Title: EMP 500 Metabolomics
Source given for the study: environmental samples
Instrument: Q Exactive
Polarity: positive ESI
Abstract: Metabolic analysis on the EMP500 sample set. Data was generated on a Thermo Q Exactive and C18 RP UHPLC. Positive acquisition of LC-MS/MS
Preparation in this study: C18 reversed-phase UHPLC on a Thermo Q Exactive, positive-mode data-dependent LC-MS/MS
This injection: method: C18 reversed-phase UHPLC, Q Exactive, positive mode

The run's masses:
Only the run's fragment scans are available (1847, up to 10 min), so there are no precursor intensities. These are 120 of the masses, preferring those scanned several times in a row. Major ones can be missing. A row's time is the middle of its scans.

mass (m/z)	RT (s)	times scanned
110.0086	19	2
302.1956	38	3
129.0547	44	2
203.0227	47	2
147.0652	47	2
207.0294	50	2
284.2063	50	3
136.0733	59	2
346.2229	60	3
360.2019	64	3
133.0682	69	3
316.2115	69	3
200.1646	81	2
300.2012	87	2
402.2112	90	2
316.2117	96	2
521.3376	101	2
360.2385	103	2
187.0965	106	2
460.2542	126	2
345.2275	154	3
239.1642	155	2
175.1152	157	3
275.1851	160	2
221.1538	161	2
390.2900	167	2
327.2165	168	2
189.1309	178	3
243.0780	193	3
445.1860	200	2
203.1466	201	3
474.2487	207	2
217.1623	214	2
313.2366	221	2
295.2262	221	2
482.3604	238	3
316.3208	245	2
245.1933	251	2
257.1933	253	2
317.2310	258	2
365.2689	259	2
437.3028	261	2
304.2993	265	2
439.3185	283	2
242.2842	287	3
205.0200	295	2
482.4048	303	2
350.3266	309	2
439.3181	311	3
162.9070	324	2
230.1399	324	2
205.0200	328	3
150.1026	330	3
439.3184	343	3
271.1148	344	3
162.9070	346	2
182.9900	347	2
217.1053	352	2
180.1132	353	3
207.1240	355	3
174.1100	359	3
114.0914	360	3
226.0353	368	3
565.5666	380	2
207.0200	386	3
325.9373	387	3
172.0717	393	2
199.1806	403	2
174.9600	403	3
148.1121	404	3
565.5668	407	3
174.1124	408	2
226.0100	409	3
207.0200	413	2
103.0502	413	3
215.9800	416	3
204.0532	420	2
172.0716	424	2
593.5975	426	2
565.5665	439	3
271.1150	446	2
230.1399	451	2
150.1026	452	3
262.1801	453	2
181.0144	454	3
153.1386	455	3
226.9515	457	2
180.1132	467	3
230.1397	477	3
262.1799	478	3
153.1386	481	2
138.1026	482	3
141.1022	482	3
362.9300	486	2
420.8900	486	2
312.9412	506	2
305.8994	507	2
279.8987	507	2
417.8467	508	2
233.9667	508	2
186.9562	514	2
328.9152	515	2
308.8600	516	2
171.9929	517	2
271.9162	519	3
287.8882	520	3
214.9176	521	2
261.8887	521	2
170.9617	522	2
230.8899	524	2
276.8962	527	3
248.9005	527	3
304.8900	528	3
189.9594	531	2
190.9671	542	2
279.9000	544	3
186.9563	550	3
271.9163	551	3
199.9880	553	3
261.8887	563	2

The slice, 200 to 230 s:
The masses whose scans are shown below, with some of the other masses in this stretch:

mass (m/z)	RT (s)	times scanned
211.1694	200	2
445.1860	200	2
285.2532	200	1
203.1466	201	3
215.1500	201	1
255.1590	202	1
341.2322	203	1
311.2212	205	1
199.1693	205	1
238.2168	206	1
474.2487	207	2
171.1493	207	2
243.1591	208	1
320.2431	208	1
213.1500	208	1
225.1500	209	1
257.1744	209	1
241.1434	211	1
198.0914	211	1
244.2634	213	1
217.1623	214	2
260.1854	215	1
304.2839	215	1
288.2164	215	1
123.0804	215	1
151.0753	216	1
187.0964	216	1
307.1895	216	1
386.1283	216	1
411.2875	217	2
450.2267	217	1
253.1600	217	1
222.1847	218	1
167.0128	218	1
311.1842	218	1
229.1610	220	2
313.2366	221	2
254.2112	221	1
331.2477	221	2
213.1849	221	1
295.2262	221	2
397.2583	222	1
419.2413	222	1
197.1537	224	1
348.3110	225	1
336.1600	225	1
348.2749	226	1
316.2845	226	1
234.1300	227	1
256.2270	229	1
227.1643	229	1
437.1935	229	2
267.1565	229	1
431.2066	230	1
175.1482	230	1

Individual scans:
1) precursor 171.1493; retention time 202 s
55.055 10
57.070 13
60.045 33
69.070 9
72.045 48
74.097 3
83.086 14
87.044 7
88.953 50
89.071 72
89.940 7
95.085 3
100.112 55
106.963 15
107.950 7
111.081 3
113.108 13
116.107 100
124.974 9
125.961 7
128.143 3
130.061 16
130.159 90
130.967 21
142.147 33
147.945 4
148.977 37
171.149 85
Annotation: Ion C9H19N2O+, likely [M+H]+ of C9H18N2O; structure open.
Peaks: 55.055 C4H7+; 57.070 C4H9+; 60.045 C2H6NO+; 69.070 C5H9+; 72.045 C3H6NO+ (loss of C6H13N); 83.086 C6H11+ (loss of C3H8N2O); 89.071 C3H9N2O+ (loss of C6H10); 100.112 C6H14N+ (loss of C3H5NO); 113.108 C6H13N2+ (loss of C3H6O); 116.107 C6H14NO+ (loss of C3H5N); 171.149 C9H19N2O+ precursor

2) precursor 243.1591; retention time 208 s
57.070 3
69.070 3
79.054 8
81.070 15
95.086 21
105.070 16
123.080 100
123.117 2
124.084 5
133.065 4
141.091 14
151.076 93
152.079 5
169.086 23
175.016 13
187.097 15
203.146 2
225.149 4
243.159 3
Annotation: Ion C13H23O4+, likely [M+H]+ of C13H22O4; structure open.
Peaks: 79.054 C6H7+; 81.070 C6H9+; 95.086 C7H11+; 105.070 C8H9+; 123.080 C8H11O+; 133.065 C9H9O+; 141.091 C8H13O2+; 169.086 C9H13O3+ (loss of C4H10O); 187.097 C9H15O4+ (loss of C4H8); 225.149 C13H21O3+ (loss of H2O); 243.159 C13H23O4+ precursor

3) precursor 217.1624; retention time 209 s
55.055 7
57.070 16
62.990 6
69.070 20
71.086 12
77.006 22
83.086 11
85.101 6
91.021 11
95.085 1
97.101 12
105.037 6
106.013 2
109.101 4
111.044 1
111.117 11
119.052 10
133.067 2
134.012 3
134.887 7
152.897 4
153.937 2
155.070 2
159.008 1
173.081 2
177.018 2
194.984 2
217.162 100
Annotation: Ion C12H25OS+, likely [M+H]+ of C12H24OS; structure open.
Peaks: 55.055 C4H7+; 57.070 C4H9+; 62.990 CH3OS+; 69.070 C5H9+; 71.086 C5H11+; 77.006 C2H5OS+; 83.086 C6H11+; 85.101 C6H13+; 91.021 C3H7OS+; 95.085 C7H11+; 97.101 C7H13+; 105.037 C4H9OS+; 109.101 C8H13+; 111.117 C8H15+; 119.052 C5H11OS+ (loss of C7H14); 133.067 C6H13OS+ (loss of C6H12); 217.162 C12H25OS+ precursor
Possible structures for C12H24OS [M+H]+ (probability): CCCCCCCCCCCC=S=O (in silico): 10%; none of these: 90%

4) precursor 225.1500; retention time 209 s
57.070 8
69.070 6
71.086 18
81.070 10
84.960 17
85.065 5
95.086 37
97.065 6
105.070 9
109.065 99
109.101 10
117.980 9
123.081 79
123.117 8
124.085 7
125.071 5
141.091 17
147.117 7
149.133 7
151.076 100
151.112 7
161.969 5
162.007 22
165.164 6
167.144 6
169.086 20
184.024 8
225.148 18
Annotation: Ion formula probably C13H21O3+. A better scan would help confirm this.
Peaks: 57.070 C4H9+; 69.070 C5H9+; 71.086 C5H11+; 81.070 C6H9+; 85.065 C5H9O+; 95.086 C7H11+; 97.065 C6H9O+; 105.070 C8H9+; 109.065 C7H9O+; 109.101 C8H13+; 123.081 C8H11O+; 123.117 C9H15+; 141.091 C8H13O2+ (loss of C5H8O); 147.117 C11H15+ (loss of C2H6O3); 149.133 C11H17+ (loss of C2H4O3); 151.076 C9H11O2+ (loss of C4H10O); 151.112 C10H15O+ (loss of C3H6O2); 167.144 C11H19O+ (loss of C2H2O2); 169.086 C9H13O3+ (loss of C4H8); 225.148 C13H21O3+ precursor

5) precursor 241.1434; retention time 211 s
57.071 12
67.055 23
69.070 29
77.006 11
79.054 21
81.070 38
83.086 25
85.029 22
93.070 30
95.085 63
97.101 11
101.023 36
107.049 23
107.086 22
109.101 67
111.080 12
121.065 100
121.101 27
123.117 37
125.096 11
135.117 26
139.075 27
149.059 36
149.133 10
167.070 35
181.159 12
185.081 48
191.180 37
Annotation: Ion formula probably C13H21O4+.
Peaks: 57.071 C4H9+; 67.055 C5H7+; 69.070 C5H9+; 79.054 C6H7+; 81.070 C6H9+; 83.086 C6H11+; 85.029 C4H5O2+; 93.070 C7H9+; 95.085 C7H11+; 97.101 C7H13+; 101.023 C4H5O3+; 107.049 C7H7O+; 107.086 C8H11+; 109.101 C8H13+; 111.080 C7H11O+; 121.065 C8H9O+; 121.101 C9H13+; 123.117 C9H15+; 125.096 C8H13O+; 135.117 C10H15+; 139.075 C8H11O2+; 149.133 C11H17+ (loss of C2H4O4); 167.070 C9H11O3+ (loss of C4H10O); 185.081 C9H13O4+ (loss of C4H8)
Possible structures for C13H20O4 [M+H]+ (probability): diethyldiallylmalonate, C=CCC(CC=C)(C(=O)OCC)C(=O)OCC: 14%; C=C1CC(C(=O)OCC)(C(=O)OCC)CC1C: 3%; none of these: 83%

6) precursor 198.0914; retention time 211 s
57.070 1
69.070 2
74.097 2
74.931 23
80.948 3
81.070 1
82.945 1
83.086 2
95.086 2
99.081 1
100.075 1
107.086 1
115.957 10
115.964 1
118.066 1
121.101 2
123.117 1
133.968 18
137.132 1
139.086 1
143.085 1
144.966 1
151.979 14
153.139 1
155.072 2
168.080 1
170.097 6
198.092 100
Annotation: Reads as calcium adduct ion (CaC7H16N3O+).

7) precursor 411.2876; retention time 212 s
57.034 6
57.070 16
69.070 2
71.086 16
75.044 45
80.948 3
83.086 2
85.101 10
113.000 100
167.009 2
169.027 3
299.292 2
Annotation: Tentatively mlpa(O-16:0), CCCCCCCCCCCCCCCCOCC(O)COP(=O)(O)OC or a related isomer (C20H43O6P, [M+H]+). Likely class: Glycerophospholipids.
Peaks: 57.034 C3H5O+; 57.070 C4H9+; 71.086 C5H11+; 75.044 C3H7O2+; 85.101 C6H13+; 113.000 CH6O4P+

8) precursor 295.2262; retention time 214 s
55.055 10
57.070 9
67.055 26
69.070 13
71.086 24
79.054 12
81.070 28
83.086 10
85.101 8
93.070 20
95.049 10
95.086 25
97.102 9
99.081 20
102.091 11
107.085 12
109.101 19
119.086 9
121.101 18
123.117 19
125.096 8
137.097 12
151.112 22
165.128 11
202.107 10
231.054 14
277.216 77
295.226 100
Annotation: The ion is C18H31O3+.
Peaks: 55.055 C4H7+; 57.070 C4H9+; 67.055 C5H7+; 69.070 C5H9+; 71.086 C5H11+; 79.054 C6H7+; 81.070 C6H9+; 83.086 C6H11+; 85.101 C6H13+; 93.070 C7H9+; 95.049 C6H7O+; 95.086 C7H11+; 97.102 C7H13+; 99.081 C6H11O+; 107.085 C8H11+; 109.101 C8H13+; 119.086 C9H11+; 121.101 C9H13+; 123.117 C9H15+; 125.096 C8H13O+; 137.097 C9H13O+; 151.112 C10H15O+; 165.128 C11H17O+; 277.216 C18H29O2+ (loss of H2O); 295.226 C18H31O3+ precursor

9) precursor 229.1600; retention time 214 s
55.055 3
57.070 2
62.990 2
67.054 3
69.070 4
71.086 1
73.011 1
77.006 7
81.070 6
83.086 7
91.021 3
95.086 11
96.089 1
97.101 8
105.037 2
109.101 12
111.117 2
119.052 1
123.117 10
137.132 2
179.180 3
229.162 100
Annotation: Ion formula probably C13H25OS+.
Peaks: 55.055 C4H7+; 57.070 C4H9+; 62.990 CH3OS+; 67.054 C5H7+; 69.070 C5H9+; 71.086 C5H11+; 73.011 C3H5S+; 77.006 C2H5OS+; 81.070 C6H9+; 83.086 C6H11+; 91.021 C3H7OS+; 95.086 C7H11+; 97.101 C7H13+; 105.037 C4H9OS+; 109.101 C8H13+; 111.117 C8H15+; 119.052 C5H11OS+; 123.117 C9H15+; 137.132 C10H17+ (loss of C3H8OS); 179.180 C13H23+ (loss of H2OS); 229.162 C13H25OS+ precursor

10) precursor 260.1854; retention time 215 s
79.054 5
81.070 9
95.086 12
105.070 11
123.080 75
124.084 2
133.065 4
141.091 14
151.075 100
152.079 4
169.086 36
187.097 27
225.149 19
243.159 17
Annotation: Ion C13H26NO4+, likely [M+NH4]+ of C13H22O4; structure open.
Peaks: 79.054 C6H7+; 81.070 C6H9+; 95.086 C7H11+; 105.070 C8H9+; 123.080 C8H11O+; 141.091 C8H13O2+; 187.097 C9H15O4+ (loss of C4H11N); 225.149 C13H21O3+ (loss of H2O + NH3); 243.159 C13H23O4+ (loss of NH3)

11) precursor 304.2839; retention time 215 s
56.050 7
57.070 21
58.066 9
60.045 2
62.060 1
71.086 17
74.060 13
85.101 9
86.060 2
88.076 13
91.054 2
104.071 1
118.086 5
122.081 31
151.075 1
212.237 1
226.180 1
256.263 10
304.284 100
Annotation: Ion C17H38NO3+, likely [M+H]+ of C17H37NO3; structure open. Likely class: Organonitrogen compounds.
Peaks: 56.050 C3H6N+; 57.070 C4H9+; 58.066 C3H8N+; 60.045 C2H6NO+; 71.086 C5H11+; 74.060 C3H8NO+; 85.101 C6H13+; 86.060 C4H8NO+; 88.076 C4H10NO+; 91.054 C7H7+; 118.086 C5H12NO2+; 122.081 C4H12NO3+; 256.263 C16H34NO+ (loss of CH4O2); 304.284 C17H38NO3+ precursor
Possible structures for C17H37NO3 [M+H]+ (probability): N,N-bis(2-hydroxyethyl)tridecan-1-amine oxide, CCCCCCCCCCCCC[N+]([O-])(CCO)CCO: 49%; none of these: 51%

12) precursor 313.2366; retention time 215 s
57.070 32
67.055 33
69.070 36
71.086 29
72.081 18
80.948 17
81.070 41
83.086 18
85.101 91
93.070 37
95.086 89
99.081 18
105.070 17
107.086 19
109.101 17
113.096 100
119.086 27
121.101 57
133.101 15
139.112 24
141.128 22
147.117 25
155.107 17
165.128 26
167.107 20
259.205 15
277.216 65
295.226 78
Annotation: The ion is C18H33O4+.
Peaks: 57.070 C4H9+; 67.055 C5H7+; 69.070 C5H9+; 71.086 C5H11+; 81.070 C6H9+; 83.086 C6H11+; 85.101 C6H13+; 93.070 C7H9+; 95.086 C7H11+; 99.081 C6H11O+; 105.070 C8H9+; 107.086 C8H11+; 109.101 C8H13+; 113.096 C7H13O+; 119.086 C9H11+; 121.101 C9H13+; 133.101 C10H13+; 139.112 C9H15O+; 141.128 C9H17O+; 147.117 C11H15+; 155.107 C9H15O2+; 165.128 C11H17O+; 167.107 C10H15O2+; 259.205 C18H27O+ (loss of 3 H2O); 277.216 C18H29O2+ (loss of 2 H2O); 295.226 C18H31O3+ (loss of H2O)
Possible structures for C18H32O4 [M+H]+ (probability): 10,12-dioxooctadecanoic acid, CCCCCCC(=O)CC(=O)CCCCCCCCC(=O)O: 11%; none of these: 89%

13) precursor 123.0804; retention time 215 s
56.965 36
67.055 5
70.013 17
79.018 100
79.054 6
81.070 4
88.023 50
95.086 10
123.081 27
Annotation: Ion C8H11O+, likely [M+H]+ of C8H10O; structure open.

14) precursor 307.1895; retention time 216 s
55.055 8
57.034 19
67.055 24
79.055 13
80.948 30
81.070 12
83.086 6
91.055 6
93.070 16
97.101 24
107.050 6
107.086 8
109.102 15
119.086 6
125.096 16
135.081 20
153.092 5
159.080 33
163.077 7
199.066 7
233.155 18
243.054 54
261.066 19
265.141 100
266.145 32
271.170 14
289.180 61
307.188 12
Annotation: Ion formula probably C18H27O4+.
Peaks: 55.055 C4H7+; 57.034 C3H5O+; 67.055 C5H7+; 79.055 C6H7+; 81.070 C6H9+; 83.086 C6H11+; 91.055 C7H7+; 93.070 C7H9+; 97.101 C7H13+; 107.050 C7H7O+; 107.086 C8H11+; 109.102 C8H13+; 119.086 C9H11+; 125.096 C8H13O+; 135.081 C9H11O+; 153.092 C9H13O2+; 159.080 C11H11O+; 233.155 C15H21O2+ (loss of C3H6O2); 271.170 C18H23O2+ (loss of 2 H2O); 289.180 C18H25O3+ (loss of H2O); 307.188 C18H27O4+ precursor

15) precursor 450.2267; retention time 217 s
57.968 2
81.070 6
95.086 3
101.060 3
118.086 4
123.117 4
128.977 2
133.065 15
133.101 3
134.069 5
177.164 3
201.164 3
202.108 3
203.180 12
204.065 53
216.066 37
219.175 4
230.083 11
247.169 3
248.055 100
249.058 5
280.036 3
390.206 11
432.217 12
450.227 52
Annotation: Ion formula probably C27H32NO5+.
Peaks: 81.070 C6H9+; 123.117 C9H15+; 133.065 C9H9O+; 203.180 C15H23+; 204.065 C11H10NO3+; 216.066 C12H10NO3+; 248.055 C12H10NO5+; 390.206 C25H28NO3+ (loss of C2H4O2); 432.217 C27H30NO4+ (loss of H2O); 450.227 C27H32NO5+ precursor

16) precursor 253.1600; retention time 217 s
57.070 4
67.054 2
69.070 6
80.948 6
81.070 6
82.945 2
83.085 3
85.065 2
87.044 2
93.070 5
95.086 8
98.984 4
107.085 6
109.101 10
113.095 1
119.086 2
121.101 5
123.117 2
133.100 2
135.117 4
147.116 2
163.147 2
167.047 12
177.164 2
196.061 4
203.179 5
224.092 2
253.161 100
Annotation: By mass alone: 163.147 C12H19+, 135.117 C10H15+, 121.101 C9H13+, 119.086 C9H11+, 109.101 C8H13+, 107.085 C8H11+, 95.086 C7H11+, 93.070 C7H9+, 83.085 C6H11+, 81.070 C6H9+, 69.070 C5H9+, 67.054 C5H7+, 57.070 C4H9+.

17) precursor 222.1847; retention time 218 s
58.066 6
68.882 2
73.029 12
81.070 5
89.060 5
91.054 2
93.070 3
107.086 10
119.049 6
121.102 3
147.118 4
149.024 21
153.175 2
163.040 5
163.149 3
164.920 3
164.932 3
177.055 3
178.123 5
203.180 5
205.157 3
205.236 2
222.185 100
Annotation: The ion is C14H24NO+. A better scan would help confirm this.

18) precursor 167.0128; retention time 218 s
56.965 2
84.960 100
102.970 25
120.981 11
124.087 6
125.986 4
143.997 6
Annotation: Reads as inorganic or metal-containing ion.

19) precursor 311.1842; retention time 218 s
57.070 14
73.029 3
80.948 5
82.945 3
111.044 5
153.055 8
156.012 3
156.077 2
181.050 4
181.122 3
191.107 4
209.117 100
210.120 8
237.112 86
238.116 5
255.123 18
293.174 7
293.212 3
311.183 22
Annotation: Ion C17H27O5+, likely [M+H]+ of C17H26O5; structure open.
Peaks: 57.070 C4H9+; 111.044 C6H7O2+; 153.055 C8H9O3+; 181.050 C9H9O4+; 209.117 C12H17O3+; 237.112 C13H17O4+ (loss of C4H10O); 255.123 C13H19O5+ (loss of C4H8); 293.174 C17H25O4+ (loss of H2O); 311.183 C17H27O5+ precursor

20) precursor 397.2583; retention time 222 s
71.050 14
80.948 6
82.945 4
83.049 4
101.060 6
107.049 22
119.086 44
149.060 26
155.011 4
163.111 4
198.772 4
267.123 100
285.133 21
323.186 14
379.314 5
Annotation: Tentatively CC(C)(C)c1cc(CCC(=O)OCC(CO)(CO)CO)cc(C(C)(C)C)c1O (C22H36O6, [M+H]+).
Peaks: 71.050 C4H7O+; 83.049 C5H7O+; 101.060 C5H9O2+; 107.049 C7H7O+; 119.086 C9H11+; 149.060 C9H9O2+; 163.111 C11H15O+; 267.123 C14H19O5+; 285.133 C14H21O6+; 323.186 C18H27O5+ (loss of C4H10O)
Possible structures for C22H36O6 [M+H]+ (probability): CC(C)(C)c1cc(CCC(=O)OCC(CO)(CO)CO)cc(C(C)(C)C)c1O: 68%; CC(C)(C)c1cc(CCC(=O)C(O)C(CO)(CO)CO)cc(C(C)(C)C)c1O: 3%; none of these: 29%

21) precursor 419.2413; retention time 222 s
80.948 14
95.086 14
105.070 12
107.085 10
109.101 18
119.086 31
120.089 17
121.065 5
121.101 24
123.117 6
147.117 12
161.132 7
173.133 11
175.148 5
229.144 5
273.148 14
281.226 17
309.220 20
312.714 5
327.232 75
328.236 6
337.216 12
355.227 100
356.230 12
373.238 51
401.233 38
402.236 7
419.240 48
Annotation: Comes out with scan 20, and the two masses fit one molecule, C22H36O6, as [M+H]+ there and [M+Na]+ here. From this scan alone: Tentatively CC(C)C1=CC23CCC4C(C)(C(=O)O)CCCC4(C)C2CC1C(C(=O)O)C3C(=O)O or a related isomer (C24H34O6, [M+H]+).
Peaks: 95.086 C7H11+; 105.070 C8H9+; 107.085 C8H11+; 109.101 C8H13+; 119.086 C9H11+; 121.065 C8H9O+; 121.101 C9H13+; 123.117 C9H15+; 147.117 C11H15+; 161.132 C12H17+; 173.133 C13H17+; 175.148 C13H19+; 229.144 C12H21O4+; 273.148 C17H21O3+; 281.226 C21H29+; 309.220 C22H29O+; 327.232 C22H31O2+ (loss of C2H4O4); 337.216 C23H29O2+; 355.227 C23H31O3+ (loss of CH2O2 + H2O); 373.238 C23H33O4+ (loss of CH2O2); 401.233 C24H33O5+ (loss of H2O); 419.240 C24H35O6+ precursor
Possible structures for C24H34O6 [M+H]+ (probability): CC(C)C1=CC23CCC4C(C)(C(=O)O)CCCC4(C)C2CC1C(C(=O)O)C3C(=O)O: 37%; CC(C)C1=CC23CCC4C(C)(C(=O)O)CCCC4(C)C2CC1C(OC=O)C3C(=O)O: 8%; CC(C)C12C=C3C(CC4C(C)(C(=O)O)CCCC4(C)C3CC1)C(C(=O)O)C2C(=O)O: 5%; none of these: 50%

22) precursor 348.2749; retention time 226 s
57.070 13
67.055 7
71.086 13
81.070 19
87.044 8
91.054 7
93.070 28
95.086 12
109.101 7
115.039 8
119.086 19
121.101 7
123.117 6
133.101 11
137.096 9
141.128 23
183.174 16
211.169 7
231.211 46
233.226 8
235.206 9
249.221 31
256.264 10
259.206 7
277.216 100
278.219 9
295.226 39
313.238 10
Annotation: Tentatively the lipid FA 18:1;O3 (C18H34O5, [M+NH4]+).
Peaks: 57.070 C4H9+; 67.055 C5H7+; 71.086 C5H11+; 81.070 C6H9+; 87.044 C4H7O2+; 91.054 C7H7+; 93.070 C7H9+; 95.086 C7H11+; 109.101 C8H13+; 115.039 C5H7O3+; 119.086 C9H11+; 121.101 C9H13+; 123.117 C9H15+; 133.101 C10H13+; 137.096 C9H13O+; 141.128 C9H17O+; 183.174 C12H23O+; 231.211 C17H27+; 233.226 C17H29+; 235.206 C16H27O+; 249.221 C17H29O+; 256.264 C16H34NO+ (loss of C2H4O4); 259.206 C18H27O+; 277.216 C18H29O2+; 295.226 C18H31O3+ (loss of 2 H2O + NH3); 313.238 C18H33O4+ (loss of H2O + NH3)

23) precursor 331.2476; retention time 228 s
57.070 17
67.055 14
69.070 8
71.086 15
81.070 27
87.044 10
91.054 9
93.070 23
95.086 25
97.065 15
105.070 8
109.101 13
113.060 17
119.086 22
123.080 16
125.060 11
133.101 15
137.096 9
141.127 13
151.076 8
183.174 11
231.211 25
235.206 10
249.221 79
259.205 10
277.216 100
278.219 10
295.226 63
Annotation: Comes out with scan 22, and together they fit one molecule, C18H34O5, as [M+NH4]+ there and [M+H]+ here. Tentatively the lipid FA 18:1;O3 (C18H34O5, [M+H]+).
Peaks: 57.070 C4H9+; 67.055 C5H7+; 69.070 C5H9+; 71.086 C5H11+; 81.070 C6H9+; 87.044 C4H7O2+; 91.054 C7H7+; 93.070 C7H9+; 95.086 C7H11+; 97.065 C6H9O+; 105.070 C8H9+; 109.101 C8H13+; 113.060 C6H9O2+; 119.086 C9H11+; 123.080 C8H11O+; 125.060 C7H9O2+; 133.101 C10H13+; 137.096 C9H13O+; 141.127 C9H17O+; 151.076 C9H11O2+; 183.174 C12H23O+; 231.211 C17H27+; 235.206 C16H27O+; 249.221 C17H29O+; 259.205 C18H27O+; 277.216 C18H29O2+ (loss of 3 H2O); 295.226 C18H31O3+ (loss of 2 H2O)

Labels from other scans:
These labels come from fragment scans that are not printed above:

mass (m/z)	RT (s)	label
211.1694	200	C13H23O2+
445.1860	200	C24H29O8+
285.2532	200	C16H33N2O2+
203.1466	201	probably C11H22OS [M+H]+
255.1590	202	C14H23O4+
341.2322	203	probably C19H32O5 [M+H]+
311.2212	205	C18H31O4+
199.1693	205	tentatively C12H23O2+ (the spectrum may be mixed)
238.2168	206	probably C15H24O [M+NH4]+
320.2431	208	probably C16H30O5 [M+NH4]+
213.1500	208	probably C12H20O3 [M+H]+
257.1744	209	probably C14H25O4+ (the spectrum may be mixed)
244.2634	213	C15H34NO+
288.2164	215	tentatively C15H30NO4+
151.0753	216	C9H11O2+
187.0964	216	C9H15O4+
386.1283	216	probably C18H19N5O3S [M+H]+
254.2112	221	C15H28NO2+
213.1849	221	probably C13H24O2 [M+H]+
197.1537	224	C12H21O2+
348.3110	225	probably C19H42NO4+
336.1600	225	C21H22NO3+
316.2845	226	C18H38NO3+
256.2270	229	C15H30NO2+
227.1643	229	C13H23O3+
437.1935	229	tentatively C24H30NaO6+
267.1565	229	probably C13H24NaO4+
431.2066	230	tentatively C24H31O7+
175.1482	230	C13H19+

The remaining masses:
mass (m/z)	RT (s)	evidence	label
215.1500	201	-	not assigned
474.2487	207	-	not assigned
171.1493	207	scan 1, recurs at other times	probably C9H18N2O [M+H]+ (perhaps background, or a peak's tail)
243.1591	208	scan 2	probably C13H22O4 [M+H]+
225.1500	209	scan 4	tentatively C13H21O3+
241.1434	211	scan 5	tentatively C13H21O4+
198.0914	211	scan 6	probably a calcium adduct ion
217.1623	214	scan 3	probably C12H24OS [M+H]+
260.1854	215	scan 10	probably C13H22O4 [M+NH4]+
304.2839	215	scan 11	probably C17H37NO3 [M+H]+
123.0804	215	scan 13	probably C8H10O [M+H]+
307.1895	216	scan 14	tentatively C18H27O4+
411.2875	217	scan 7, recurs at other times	tentatively mlpa(O-16:0) or an isomer, C20H43O6P [M+H]+ (perhaps background, or a peak's tail)
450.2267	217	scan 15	tentatively C27H32NO5+
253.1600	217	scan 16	not assigned
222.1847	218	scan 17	probably C14H24NO+
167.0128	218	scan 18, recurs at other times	probably an inorganic or metal-containing ion (perhaps background, or a peak's tail)
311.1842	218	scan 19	probably C17H26O5 [M+H]+
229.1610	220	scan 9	tentatively C13H25OS+
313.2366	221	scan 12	C18H33O4+
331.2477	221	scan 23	tentatively FA 18:1;O3, C18H34O5 [M+H]+
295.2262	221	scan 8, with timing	probably [M+H-2H2O]+ of the molecule that gives 331.2477 (tentatively FA 18:1;O3)
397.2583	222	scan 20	tentatively CC(C)(C)c1cc(CCC(=O)OCC(CO)(CO)CO)cc(C(C)(C)C)c1O, C22H36O6 [M+H]+, usually a lab contaminant
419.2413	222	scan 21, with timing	tentatively CC(C)C1=CC23CCC4C(C)(C(=O)O)CCCC4(C)C2CC1C(C(=O)O)C3C(=O)O or an isomer, C24H34O6 [M+H]+, though it may just be [M+Na]+ of the molecule that gives 397.2583 (C22H36O6), usually a lab contaminant
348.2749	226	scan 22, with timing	probably [M+NH4]+ of the molecule that gives 331.2477 (tentatively FA 18:1;O3)
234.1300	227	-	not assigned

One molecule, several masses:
- At 221 s, 3 masses probably come from one molecule, tentatively FA 18:1;O3 (C18H34O5): 331.2477 [M+H]+, 348.2749 [M+NH4]+ and 295.2262 [M+H-2H2O]+.